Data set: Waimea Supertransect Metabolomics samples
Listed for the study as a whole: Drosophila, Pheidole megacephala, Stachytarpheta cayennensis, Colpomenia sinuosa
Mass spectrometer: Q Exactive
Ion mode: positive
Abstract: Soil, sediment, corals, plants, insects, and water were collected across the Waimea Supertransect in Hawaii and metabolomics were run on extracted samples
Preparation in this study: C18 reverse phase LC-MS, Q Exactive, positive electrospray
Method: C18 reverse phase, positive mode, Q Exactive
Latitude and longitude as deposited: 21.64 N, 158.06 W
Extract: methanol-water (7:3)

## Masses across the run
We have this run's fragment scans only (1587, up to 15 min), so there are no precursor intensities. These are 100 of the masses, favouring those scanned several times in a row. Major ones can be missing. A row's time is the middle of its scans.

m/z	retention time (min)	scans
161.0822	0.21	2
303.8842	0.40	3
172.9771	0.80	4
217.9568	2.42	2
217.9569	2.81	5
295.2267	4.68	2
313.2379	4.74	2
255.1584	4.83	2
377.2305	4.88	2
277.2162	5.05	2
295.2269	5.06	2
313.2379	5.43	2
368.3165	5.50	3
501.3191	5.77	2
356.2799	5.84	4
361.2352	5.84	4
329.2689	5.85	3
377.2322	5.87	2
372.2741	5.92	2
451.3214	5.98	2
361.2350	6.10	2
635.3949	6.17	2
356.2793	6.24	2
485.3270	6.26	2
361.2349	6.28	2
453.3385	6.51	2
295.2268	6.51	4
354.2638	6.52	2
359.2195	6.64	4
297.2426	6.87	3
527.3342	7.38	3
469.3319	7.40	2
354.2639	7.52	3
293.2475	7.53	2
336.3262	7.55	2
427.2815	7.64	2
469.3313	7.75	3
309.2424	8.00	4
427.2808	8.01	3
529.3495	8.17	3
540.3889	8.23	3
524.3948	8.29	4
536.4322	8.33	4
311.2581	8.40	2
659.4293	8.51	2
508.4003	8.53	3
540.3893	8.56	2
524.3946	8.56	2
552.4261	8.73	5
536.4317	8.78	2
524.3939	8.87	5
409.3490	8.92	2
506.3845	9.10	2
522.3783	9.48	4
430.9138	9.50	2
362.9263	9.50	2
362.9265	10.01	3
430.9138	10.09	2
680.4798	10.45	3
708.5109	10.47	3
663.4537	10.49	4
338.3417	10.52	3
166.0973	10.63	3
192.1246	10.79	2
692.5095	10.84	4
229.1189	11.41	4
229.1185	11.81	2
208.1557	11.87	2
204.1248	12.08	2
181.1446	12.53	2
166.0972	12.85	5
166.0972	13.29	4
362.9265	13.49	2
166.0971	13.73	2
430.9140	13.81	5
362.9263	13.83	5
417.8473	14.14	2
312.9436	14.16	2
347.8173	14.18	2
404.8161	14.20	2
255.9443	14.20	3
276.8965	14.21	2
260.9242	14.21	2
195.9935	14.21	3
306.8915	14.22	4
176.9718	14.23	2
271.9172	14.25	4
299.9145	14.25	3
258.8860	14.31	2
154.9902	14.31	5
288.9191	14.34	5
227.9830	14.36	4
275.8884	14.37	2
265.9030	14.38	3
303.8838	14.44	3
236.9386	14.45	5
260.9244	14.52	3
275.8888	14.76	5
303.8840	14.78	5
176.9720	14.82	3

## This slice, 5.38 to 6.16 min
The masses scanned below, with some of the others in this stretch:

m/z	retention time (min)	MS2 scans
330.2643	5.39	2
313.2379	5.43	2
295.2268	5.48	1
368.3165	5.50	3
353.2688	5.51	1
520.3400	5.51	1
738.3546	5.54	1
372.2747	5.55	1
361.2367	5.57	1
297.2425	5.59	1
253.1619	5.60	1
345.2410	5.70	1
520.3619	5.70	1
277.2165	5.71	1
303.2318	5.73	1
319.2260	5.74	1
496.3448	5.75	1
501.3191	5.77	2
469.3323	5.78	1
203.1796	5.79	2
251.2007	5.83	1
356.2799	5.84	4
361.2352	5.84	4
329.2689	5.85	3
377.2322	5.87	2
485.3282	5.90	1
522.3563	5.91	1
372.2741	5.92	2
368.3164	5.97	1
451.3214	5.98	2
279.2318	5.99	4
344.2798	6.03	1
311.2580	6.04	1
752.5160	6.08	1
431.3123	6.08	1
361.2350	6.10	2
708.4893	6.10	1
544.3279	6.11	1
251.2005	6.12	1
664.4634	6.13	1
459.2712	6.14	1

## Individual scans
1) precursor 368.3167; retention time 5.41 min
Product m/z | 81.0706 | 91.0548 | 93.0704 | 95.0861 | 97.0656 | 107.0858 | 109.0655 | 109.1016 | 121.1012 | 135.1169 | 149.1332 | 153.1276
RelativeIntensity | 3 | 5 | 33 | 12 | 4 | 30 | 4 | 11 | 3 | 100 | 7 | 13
C22H42NO3+; most likely C22H38O3 as [M+NH4]+. No structure assigned.
Peaks: 153.1276 = C10H17O+; 149.1332 = C11H17+; 135.1169 = C10H15+; 109.1016 = C8H13+; 109.0655 = C7H9O+; 107.0858 = C8H11+; 95.0861 = C7H11+; 93.0704 = C7H9+; 91.0548 = C7H7+

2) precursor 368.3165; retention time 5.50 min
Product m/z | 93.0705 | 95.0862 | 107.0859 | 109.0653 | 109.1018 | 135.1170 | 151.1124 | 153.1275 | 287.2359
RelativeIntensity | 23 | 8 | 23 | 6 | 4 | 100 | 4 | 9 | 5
C22H42NO3+; most likely C22H38O3 as [M+NH4]+. No structure assigned.
Peaks: 153.1275 = C10H17O+; 151.1124 = C10H15O+; 135.1170 = C10H15+; 109.0653 = C7H9O+; 107.0859 = C8H11+; 95.0862 = C7H11+; 93.0705 = C7H9+

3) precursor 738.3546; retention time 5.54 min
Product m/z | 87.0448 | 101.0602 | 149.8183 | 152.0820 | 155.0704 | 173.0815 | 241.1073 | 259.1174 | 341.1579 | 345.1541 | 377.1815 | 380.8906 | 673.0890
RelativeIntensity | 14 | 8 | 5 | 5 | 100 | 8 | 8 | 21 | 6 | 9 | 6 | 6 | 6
C33H56NO17+; most likely C33H52O17 as [M+NH4]+. No structure assigned.
Possible structures for C33H52O17 [M+NH4]+ (probability): COC(=O)CC(C)OC(=O)CC(C)OC(=O)CC(C)OC(=O)CC(C)OC(=O)CC(C)OC(=O)CC(C)OC(=O)CC(C)OC(=O)CC(C)O (in silico): 0.19; none of these: 0.81
Peaks: 377.1815 = C17H29O9+; 345.1541 = C16H25O8+; 259.1174 = C12H19O6+; 241.1073 = C12H17O5+; 173.0815 = C8H13O4+; 155.0704 = C8H11O3+; 101.0602 = C5H9O2+; 87.0448 = C4H7O2+

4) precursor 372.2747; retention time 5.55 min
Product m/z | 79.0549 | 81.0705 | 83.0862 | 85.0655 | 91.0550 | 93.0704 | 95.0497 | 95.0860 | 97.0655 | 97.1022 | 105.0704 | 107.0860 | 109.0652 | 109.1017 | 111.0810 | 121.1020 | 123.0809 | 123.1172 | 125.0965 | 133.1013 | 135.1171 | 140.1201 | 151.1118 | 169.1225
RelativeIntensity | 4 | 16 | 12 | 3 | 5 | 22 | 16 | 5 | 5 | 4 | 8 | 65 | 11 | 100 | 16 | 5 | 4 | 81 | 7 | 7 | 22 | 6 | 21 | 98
C20H38NO5+; most likely C20H34O5 as [M+NH4]+. No structure assigned.
Peaks: 169.1225 = C10H17O2+; 151.1118 = C10H15O+; 135.1171 = C10H15+; 133.1013 = C10H13+; 125.0965 = C8H13O+; 123.1172 = C9H15+; 123.0809 = C8H11O+; 121.1020 = C9H13+; 111.0810 = C7H11O+; 109.1017 = C8H13+; 109.0652 = C7H9O+; 107.0860 = C8H11+; 105.0704 = C8H9+; 97.0655 = C6H9O+; 95.0860 = C7H11+; 95.0497 = C6H7O+; 93.0704 = C7H9+; 91.0550 = C7H7+; 83.0862 = C6H11+; 81.0705 = C6H9+; 79.0549 = C6H7+

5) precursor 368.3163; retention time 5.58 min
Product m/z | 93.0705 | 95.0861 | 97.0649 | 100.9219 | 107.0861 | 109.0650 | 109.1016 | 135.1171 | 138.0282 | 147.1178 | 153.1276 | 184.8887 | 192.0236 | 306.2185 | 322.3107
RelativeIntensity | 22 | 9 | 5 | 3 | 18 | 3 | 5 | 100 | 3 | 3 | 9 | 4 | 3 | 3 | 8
C22H42NO3+; most likely C22H38O3 as [M+NH4]+. No structure assigned.
Peaks: 322.3107 = C21H40NO+; 153.1276 = C10H17O+; 135.1171 = C10H15+; 109.1016 = C8H13+; 107.0861 = C8H11+; 97.0649 = C6H9O+; 95.0861 = C7H11+; 93.0705 = C7H9+

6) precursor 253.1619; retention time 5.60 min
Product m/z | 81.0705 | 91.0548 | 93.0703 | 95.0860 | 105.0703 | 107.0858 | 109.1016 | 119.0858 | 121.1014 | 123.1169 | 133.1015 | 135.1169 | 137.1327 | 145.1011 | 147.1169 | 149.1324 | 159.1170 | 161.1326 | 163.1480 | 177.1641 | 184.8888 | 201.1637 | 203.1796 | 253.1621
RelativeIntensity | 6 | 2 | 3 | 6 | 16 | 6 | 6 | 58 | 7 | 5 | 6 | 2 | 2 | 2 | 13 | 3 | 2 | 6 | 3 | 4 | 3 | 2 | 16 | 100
Ion formula probably C15H25OS+.
Peaks: 253.1621 = precursor; 203.1796 = C15H23+; 177.1641 = C13H21+; 163.1480 = C12H19+; 161.1326 = C12H17+; 159.1170 = C12H15+; 149.1324 = C11H17+; 147.1169 = C11H15+; 133.1015 = C10H13+; 123.1169 = C9H15+; 121.1014 = C9H13+; 119.0858 = C9H11+; 109.1016 = C8H13+; 107.0858 = C8H11+; 105.0703 = C8H9+; 95.0860 = C7H11+; 93.0703 = C7H9+; 91.0548 = C7H7+; 81.0705 = C6H9+

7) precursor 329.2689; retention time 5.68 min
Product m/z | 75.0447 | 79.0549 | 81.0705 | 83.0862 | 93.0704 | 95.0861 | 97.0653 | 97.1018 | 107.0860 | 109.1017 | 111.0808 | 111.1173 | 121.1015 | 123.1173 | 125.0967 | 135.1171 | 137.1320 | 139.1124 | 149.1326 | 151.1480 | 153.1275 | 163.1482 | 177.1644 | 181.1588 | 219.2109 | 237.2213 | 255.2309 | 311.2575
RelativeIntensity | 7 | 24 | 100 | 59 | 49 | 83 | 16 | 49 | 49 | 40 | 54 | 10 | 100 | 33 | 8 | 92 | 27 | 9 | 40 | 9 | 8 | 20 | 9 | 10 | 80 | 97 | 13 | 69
Composition C19H37O4+; not identified further.
Peaks: 311.2575 = C19H35O3+; 237.2213 = C16H29O+; 219.2109 = C16H27+; 181.1588 = C12H21O+; 177.1644 = C13H21+; 163.1482 = C12H19+; 153.1275 = C10H17O+; 151.1480 = C11H19+; 149.1326 = C11H17+; 139.1124 = C9H15O+; 137.1320 = C10H17+; 135.1171 = C10H15+; 125.0967 = C8H13O+; 123.1173 = C9H15+; 121.1015 = C9H13+; 111.1173 = C8H15+; 111.0808 = C7H11O+; 109.1017 = C8H13+; 107.0860 = C8H11+; 97.1018 = C7H13+; 97.0653 = C6H9O+; 95.0861 = C7H11+; 93.0704 = C7H9+; 83.0862 = C6H11+; 81.0705 = C6H9+; 79.0549 = C6H7+; 75.0447 = C3H7O2+

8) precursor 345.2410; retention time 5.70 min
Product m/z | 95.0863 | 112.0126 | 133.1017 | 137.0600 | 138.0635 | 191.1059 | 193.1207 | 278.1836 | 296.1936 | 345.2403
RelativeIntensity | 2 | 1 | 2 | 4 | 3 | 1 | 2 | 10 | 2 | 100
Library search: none. Formula: undetermined. Fragments with one fitting formula: 133.1017 C10H13+, 95.0863 C7H11+.

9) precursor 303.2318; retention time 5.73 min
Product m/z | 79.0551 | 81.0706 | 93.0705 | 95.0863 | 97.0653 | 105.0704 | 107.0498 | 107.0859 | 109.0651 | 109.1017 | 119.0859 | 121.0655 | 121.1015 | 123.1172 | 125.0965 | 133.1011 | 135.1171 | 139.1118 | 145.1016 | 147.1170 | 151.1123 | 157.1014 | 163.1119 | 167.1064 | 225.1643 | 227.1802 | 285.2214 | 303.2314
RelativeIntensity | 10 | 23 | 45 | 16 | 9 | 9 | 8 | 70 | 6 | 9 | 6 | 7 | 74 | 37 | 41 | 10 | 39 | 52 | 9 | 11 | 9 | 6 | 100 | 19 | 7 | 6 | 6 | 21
Composition C20H31O2+; not identified further.
Peaks: 303.2314 = precursor; 285.2214 = C20H29O+; 227.1802 = C17H23+; 225.1643 = C17H21+; 167.1064 = C10H15O2+; 163.1119 = C11H15O+; 157.1014 = C12H13+; 151.1123 = C10H15O+; 147.1170 = C11H15+; 145.1016 = C11H13+; 139.1118 = C9H15O+; 135.1171 = C10H15+; 133.1011 = C10H13+; 125.0965 = C8H13O+; 123.1172 = C9H15+; 121.1015 = C9H13+; 121.0655 = C8H9O+; 119.0859 = C9H11+; 109.1017 = C8H13+; 109.0651 = C7H9O+; 107.0859 = C8H11+; 107.0498 = C7H7O+; 105.0704 = C8H9+; 97.0653 = C6H9O+; 95.0863 = C7H11+; 93.0705 = C7H9+; 81.0706 = C6H9+; 79.0551 = C6H7+

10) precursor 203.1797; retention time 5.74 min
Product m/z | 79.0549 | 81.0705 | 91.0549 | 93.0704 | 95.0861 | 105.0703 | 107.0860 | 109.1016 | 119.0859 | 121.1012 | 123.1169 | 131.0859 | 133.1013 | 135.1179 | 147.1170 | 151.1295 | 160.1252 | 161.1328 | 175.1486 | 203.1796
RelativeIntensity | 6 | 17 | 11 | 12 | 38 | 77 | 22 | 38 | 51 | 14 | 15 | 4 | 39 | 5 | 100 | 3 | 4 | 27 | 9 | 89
Composition C15H23+; not identified further.
Peaks: 203.1796 = precursor; 175.1486 = C13H19+; 161.1328 = C12H17+; 147.1170 = C11H15+; 135.1179 = C10H15+; 133.1013 = C10H13+; 123.1169 = C9H15+; 121.1012 = C9H13+; 119.0859 = C9H11+; 109.1016 = C8H13+; 107.0860 = C8H11+; 105.0703 = C8H9+; 95.0861 = C7H11+; 93.0704 = C7H9+; 91.0549 = C7H7+; 81.0705 = C6H9+; 79.0549 = C6H7+

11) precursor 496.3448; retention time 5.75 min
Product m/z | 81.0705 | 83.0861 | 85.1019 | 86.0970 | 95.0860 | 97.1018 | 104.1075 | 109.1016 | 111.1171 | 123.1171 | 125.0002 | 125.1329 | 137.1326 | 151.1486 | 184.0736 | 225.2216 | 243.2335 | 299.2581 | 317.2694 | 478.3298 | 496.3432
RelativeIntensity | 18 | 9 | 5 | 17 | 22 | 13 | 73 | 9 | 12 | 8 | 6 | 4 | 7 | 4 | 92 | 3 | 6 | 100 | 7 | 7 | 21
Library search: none. Ranked ion formulas (unconfirmed): C28H50NO4S+ 0.32; C31H46NO4+ 0.16. Fragments with one fitting formula: 137.1326 C10H17+, 123.1171 C9H15+, 111.1171 C8H15+, 109.1016 C8H13+, 104.1075 C5H14NO+, 97.1018 C7H13+, 95.0860 C7H11+, 86.0970 C5H12N+, 85.1019 C6H13+, 83.0861 C6H11+, 81.0705 C6H9+.

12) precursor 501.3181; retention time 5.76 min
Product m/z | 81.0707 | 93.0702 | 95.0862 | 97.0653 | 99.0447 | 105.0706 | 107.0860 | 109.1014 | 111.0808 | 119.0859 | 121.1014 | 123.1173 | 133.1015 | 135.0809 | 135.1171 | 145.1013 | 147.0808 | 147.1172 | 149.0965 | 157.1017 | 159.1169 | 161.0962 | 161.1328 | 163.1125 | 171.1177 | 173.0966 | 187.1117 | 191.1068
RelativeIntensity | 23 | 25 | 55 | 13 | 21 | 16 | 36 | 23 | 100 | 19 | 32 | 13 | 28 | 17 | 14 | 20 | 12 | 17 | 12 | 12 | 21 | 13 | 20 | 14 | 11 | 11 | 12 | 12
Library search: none. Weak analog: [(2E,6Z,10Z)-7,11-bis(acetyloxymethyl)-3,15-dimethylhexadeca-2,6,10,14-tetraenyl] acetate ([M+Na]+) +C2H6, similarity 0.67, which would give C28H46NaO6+. Ranked ion formulas (unconfirmed): C25H45N2O8+ 0.78. If right, neutral C25H44N2O8, [M+H]+. Under C25H45N2O8+: assigned ions: 191.1068 C12H15O2+, 187.1117 C13H15O+, 173.0966 C12H13O+, 171.1177 C13H15+, 163.1125 C11H15O+, 161.1328 C12H17+, 161.0962 C11H13O+, 159.1169 C12H15+, 157.1017 C12H13+, 149.0965 C10H13O+, 147.1172 C11H15+, 147.0808 C10H11O+, 145.1013 C11H13+, 135.1171 C10H15+, 135.0809 C9H11O+, 133.1015 C10H13+, 123.1173 C9H15+, 121.1014 C9H13+, 119.0859 C9H11+, 111.0808 C7H11O+, 109.1014 C8H13+, 107.0860 C8H11+, 105.0706 C8H9+, 99.0447 C5H7O2+, 97.0653 C6H9O+, 95.0862 C7H11+, 93.0702 C7H9+, 81.0707 C6H9+.

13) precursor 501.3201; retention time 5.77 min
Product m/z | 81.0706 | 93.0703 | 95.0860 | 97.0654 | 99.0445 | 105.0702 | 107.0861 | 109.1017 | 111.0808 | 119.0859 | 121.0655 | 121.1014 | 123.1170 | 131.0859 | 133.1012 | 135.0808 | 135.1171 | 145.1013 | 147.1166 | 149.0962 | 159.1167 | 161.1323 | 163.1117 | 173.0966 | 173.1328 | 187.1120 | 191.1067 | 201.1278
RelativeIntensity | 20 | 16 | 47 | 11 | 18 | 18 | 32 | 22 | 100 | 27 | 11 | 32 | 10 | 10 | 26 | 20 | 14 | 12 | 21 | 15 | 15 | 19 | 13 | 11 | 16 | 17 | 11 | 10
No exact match. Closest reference: Alisol C monoacetate, CC(=O)OC(CC(C)C1=C2CC(O)C3C4(C)CCC(=O)C(C)(C)C4CCC3(C)C2(C)CC1=O)C1OC1(C)C ([M+H]+ 529.3524), shifted by -28.0313 (-C2H4). 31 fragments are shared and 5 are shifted. So [M+H]+ of C30H44O6. The scaffold is a hypothesis.
Peaks: 201.1278 = C14H17O+; 187.1120 = C13H15O+; 173.1328 = C13H17+; 173.0966 = C12H13O+; 163.1117 = C11H15O+; 161.1323 = C12H17+; 159.1167 = C12H15+; 149.0962 = C10H13O+; 147.1166 = C11H15+; 145.1013 = C11H13+; 135.1171 = C10H15+; 135.0808 = C9H11O+; 133.1012 = C10H13+; 131.0859 = C10H11+; 123.1170 = C9H15+; 121.1014 = C9H13+; 121.0655 = C8H9O+; 119.0859 = C9H11+; 109.1017 = C8H13+; 107.0861 = C8H11+; 105.0702 = C8H9+; 99.0445 = C5H7O2+; 95.0860 = C7H11+; 93.0703 = C7H9+; 81.0706 = C6H9+

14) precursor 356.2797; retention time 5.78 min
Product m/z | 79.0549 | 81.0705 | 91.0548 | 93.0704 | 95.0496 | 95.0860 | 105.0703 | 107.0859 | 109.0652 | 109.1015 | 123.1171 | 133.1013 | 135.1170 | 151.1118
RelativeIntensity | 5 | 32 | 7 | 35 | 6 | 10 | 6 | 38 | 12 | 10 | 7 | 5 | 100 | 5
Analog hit: 14-hydroxy-14-(hydroxymethyl)-5,9-dimethyltetracyclo[11.2.1.0,.0,]hexadecane-5-carboxylic acid | CC1(C(=O)O)CCCC2(C)C3CCC4CC3(CCC12)CC4(O)CO | [M+NH4]+ | delta +2.0157 | +H2. (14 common, 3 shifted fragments) Likely C20H34O4, observed as [M+NH4]+. The link is tentative.
Peaks: 151.1118 = C10H15O+; 135.1170 = C10H15+; 133.1013 = C10H13+; 123.1171 = C9H15+; 109.1015 = C8H13+; 109.0652 = C7H9O+; 107.0859 = C8H11+; 105.0703 = C8H9+; 95.0860 = C7H11+; 95.0496 = C6H7O+; 93.0704 = C7H9+; 91.0548 = C7H7+; 81.0705 = C6H9+; 79.0549 = C6H7+

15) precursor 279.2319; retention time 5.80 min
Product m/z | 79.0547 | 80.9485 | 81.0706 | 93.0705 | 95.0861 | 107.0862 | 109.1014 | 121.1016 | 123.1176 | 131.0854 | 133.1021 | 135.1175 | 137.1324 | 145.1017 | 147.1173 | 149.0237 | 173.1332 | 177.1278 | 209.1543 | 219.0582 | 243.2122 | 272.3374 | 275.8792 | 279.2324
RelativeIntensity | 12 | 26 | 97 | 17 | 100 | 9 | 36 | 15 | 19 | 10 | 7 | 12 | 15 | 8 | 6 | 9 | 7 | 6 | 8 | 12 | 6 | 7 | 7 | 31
Composition C18H31O2+; not identified further.
Peaks: 279.2324 = precursor; 243.2122 = C18H27+; 209.1543 = C13H21O2+; 177.1278 = C12H17O+; 147.1173 = C11H15+; 145.1017 = C11H13+; 137.1324 = C10H17+; 135.1175 = C10H15+; 133.1021 = C10H13+; 131.0854 = C10H11+; 123.1176 = C9H15+; 121.1016 = C9H13+; 109.1014 = C8H13+; 107.0862 = C8H11+; 95.0861 = C7H11+; 93.0705 = C7H9+; 81.0706 = C6H9+; 79.0547 = C6H7+

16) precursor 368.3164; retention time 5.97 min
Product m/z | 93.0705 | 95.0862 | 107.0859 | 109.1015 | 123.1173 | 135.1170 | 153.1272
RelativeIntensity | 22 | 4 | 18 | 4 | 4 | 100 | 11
C22H42NO3+; most likely C22H38O3 as [M+NH4]+. No structure assigned.
Peaks: 153.1272 = C10H17O+; 135.1170 = C10H15+; 109.1015 = C8H13+; 107.0859 = C8H11+; 95.0862 = C7H11+; 93.0705 = C7H9+

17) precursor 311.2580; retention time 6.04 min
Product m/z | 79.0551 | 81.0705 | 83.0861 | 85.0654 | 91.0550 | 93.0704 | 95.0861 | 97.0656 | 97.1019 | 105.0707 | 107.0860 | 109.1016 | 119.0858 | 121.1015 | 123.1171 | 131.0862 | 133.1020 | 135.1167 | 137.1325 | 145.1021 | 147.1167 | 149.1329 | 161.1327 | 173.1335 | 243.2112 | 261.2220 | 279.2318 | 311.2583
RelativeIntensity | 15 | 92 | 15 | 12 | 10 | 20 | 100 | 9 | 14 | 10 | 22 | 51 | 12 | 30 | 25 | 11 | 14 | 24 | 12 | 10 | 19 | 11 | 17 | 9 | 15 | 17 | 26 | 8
Composition C19H35O3+; not identified further.
Peaks: 311.2583 = precursor; 279.2318 = C18H31O2+; 261.2220 = C18H29O+; 243.2112 = C18H27+; 161.1327 = C12H17+; 149.1329 = C11H17+; 147.1167 = C11H15+; 145.1021 = C11H13+; 137.1325 = C10H17+; 135.1167 = C10H15+; 133.1020 = C10H13+; 131.0862 = C10H11+; 123.1171 = C9H15+; 121.1015 = C9H13+; 119.0858 = C9H11+; 109.1016 = C8H13+; 107.0860 = C8H11+; 105.0707 = C8H9+; 97.1019 = C7H13+; 97.0656 = C6H9O+; 95.0861 = C7H11+; 93.0704 = C7H9+; 91.0550 = C7H7+; 85.0654 = C5H9O+; 83.0861 = C6H11+; 81.0705 = C6H9+; 79.0551 = C6H7+

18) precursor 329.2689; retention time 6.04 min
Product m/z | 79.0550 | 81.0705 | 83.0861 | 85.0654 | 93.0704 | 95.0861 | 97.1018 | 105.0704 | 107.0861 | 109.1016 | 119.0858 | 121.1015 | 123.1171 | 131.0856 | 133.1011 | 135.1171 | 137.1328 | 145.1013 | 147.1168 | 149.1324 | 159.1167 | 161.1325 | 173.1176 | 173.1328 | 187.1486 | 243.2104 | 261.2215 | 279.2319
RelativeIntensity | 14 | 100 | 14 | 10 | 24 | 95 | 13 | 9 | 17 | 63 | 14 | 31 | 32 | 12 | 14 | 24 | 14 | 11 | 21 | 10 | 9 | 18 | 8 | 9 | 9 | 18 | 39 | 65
A weak lead: FA 18:1;O2 methyl ester, C19H36O4, [M+H]+.
Peaks: 279.2319 = C18H31O2+; 261.2215 = C18H29O+; 243.2104 = C18H27+; 173.1328 = C13H17+; 173.1176 = C9H17O3+; 161.1325 = C12H17+; 159.1167 = C12H15+; 149.1324 = C11H17+; 147.1168 = C11H15+; 145.1013 = C11H13+; 137.1328 = C10H17+; 135.1171 = C10H15+; 133.1011 = C10H13+; 131.0856 = C10H11+; 123.1171 = C9H15+; 121.1015 = C9H13+; 119.0858 = C9H11+; 109.1016 = C8H13+; 107.0861 = C8H11+; 105.0704 = C8H9+; 97.1018 = C7H13+; 95.0861 = C7H11+; 93.0704 = C7H9+; 85.0654 = C5H9O+; 83.0861 = C6H11+; 81.0705 = C6H9+; 79.0550 = C6H7+

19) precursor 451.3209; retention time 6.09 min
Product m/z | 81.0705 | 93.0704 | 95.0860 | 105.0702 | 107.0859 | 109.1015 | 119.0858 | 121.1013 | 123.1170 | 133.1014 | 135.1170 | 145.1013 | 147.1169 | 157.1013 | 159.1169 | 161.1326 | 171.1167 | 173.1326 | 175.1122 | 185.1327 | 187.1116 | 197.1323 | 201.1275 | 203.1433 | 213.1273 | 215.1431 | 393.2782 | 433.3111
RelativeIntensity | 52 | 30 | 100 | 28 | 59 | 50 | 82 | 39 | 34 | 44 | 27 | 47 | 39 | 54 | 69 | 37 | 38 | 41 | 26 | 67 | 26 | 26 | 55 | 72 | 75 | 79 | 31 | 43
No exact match. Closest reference: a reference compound, CC(=CCCC(C)C1CCC2(C)C3=CCC4C(C)(C)C(=O)CCC4(C)C3CCC12C)C(=O)O ([M+H-H2O]+ 437.3414), shifted by +13.9793 (+O -H2). (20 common, 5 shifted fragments) Ion formula C30H43O3+. Treat the relationship as a lead only.
Peaks: 215.1431 = C15H19O+; 203.1433 = C14H19O+; 201.1275 = C14H17O+; 187.1116 = C13H15O+; 185.1327 = C14H17+; 175.1122 = C12H15O+; 173.1326 = C13H17+; 171.1167 = C13H15+; 161.1326 = C12H17+; 159.1169 = C12H15+; 147.1169 = C11H15+; 145.1013 = C11H13+; 135.1170 = C10H15+; 133.1014 = C10H13+; 123.1170 = C9H15+; 121.1013 = C9H13+; 119.0858 = C9H11+; 109.1015 = C8H13+; 107.0859 = C8H11+; 105.0702 = C8H9+; 95.0860 = C7H11+; 93.0704 = C7H9+; 81.0705 = C6H9+

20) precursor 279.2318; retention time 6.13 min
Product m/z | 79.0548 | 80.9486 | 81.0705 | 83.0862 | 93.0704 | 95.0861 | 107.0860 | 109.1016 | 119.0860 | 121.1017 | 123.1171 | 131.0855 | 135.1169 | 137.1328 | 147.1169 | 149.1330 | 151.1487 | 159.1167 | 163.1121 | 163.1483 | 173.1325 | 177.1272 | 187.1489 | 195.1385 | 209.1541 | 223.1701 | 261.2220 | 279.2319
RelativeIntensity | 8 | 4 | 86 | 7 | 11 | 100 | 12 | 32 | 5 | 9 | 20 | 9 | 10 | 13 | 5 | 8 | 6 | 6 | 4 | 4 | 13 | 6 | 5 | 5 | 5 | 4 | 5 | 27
[M+H]+ of FA 18:3, C18H30O2; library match, given at the level the spectrum supports.
Peaks: 279.2319 = precursor; 261.2220 = C18H29O+; 223.1701 = C14H23O2+; 209.1541 = C13H21O2+; 195.1385 = C12H19O2+; 177.1272 = C12H17O+; 163.1483 = C12H19+; 163.1121 = C11H15O+; 151.1487 = C11H19+; 149.1330 = C11H17+; 147.1169 = C11H15+; 137.1328 = C10H17+; 135.1169 = C10H15+; 131.0855 = C10H11+; 123.1171 = C9H15+; 121.1017 = C9H13+; 119.0860 = C9H11+; 109.1016 = C8H13+; 107.0860 = C8H11+; 95.0861 = C7H11+; 93.0704 = C7H9+; 83.0862 = C6H11+; 81.0705 = C6H9+; 79.0548 = C6H7+

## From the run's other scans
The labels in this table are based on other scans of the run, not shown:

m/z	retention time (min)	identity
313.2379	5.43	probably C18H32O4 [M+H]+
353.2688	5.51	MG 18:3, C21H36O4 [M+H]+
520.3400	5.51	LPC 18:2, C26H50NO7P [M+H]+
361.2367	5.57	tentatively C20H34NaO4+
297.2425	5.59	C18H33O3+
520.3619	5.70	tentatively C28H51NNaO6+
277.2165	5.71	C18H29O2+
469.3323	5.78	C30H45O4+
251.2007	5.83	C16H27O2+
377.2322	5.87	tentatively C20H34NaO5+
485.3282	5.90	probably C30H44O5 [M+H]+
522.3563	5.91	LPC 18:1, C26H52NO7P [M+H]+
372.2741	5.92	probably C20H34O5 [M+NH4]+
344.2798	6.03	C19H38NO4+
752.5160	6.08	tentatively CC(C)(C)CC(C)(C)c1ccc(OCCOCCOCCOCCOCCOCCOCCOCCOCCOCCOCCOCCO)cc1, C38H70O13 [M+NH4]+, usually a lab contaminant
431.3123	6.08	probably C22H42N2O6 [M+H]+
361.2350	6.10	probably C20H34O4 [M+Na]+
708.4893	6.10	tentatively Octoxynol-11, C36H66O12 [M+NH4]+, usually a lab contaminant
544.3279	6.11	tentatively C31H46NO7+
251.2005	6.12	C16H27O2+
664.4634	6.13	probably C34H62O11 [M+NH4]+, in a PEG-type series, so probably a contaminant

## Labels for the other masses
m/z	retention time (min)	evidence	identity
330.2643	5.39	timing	probably [M+NH4]+ of the molecule that gives 313.2379 (C18H32O4)
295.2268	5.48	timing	probably [M+H-H2O]+ of the molecule that gives 313.2379 (C18H32O4)
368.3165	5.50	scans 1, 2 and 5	probably C22H38O3 [M+NH4]+
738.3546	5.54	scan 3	probably C33H52O17 [M+NH4]+
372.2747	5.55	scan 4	probably C20H34O5 [M+NH4]+
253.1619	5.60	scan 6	tentatively C15H25OS+
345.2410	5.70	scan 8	not assigned
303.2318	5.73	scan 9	C20H31O2+
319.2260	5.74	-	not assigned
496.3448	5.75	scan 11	not assigned
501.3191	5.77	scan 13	probably C30H44O6 [M+H]+
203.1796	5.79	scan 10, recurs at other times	C15H23+ (perhaps background, or a peak's tail)
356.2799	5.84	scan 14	probably C20H34O4 [M+NH4]+, in a PEG-type series, so probably a contaminant
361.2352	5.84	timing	probably [M+Na]+ of the molecule that gives 356.2799 (C20H34O4), in a PEG-type series, so probably a contaminant
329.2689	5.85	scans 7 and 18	tentatively FA 18:1;O2 methyl ester, C19H36O4 [M+H]+
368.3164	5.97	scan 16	probably C22H38O3 [M+NH4]+
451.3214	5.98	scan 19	C30H43O3+
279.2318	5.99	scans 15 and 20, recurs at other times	putatively FA 18:3, C18H30O2 [M+H]+ (perhaps background, or a peak's tail)
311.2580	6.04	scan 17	C19H35O3+
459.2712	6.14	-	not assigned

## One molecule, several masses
- At 5.43 min, 3 masses probably come from one molecule, C18H32O4: 313.2379 [M+H]+, 330.2643 [M+NH4]+ and 295.2268 [M+H-H2O]+.
- At 5.84 min, 2 masses probably come from one molecule, C20H34O4, in a PEG-type series, so probably a contaminant: 356.2799 [M+NH4]+ and 361.2352 [M+Na]+.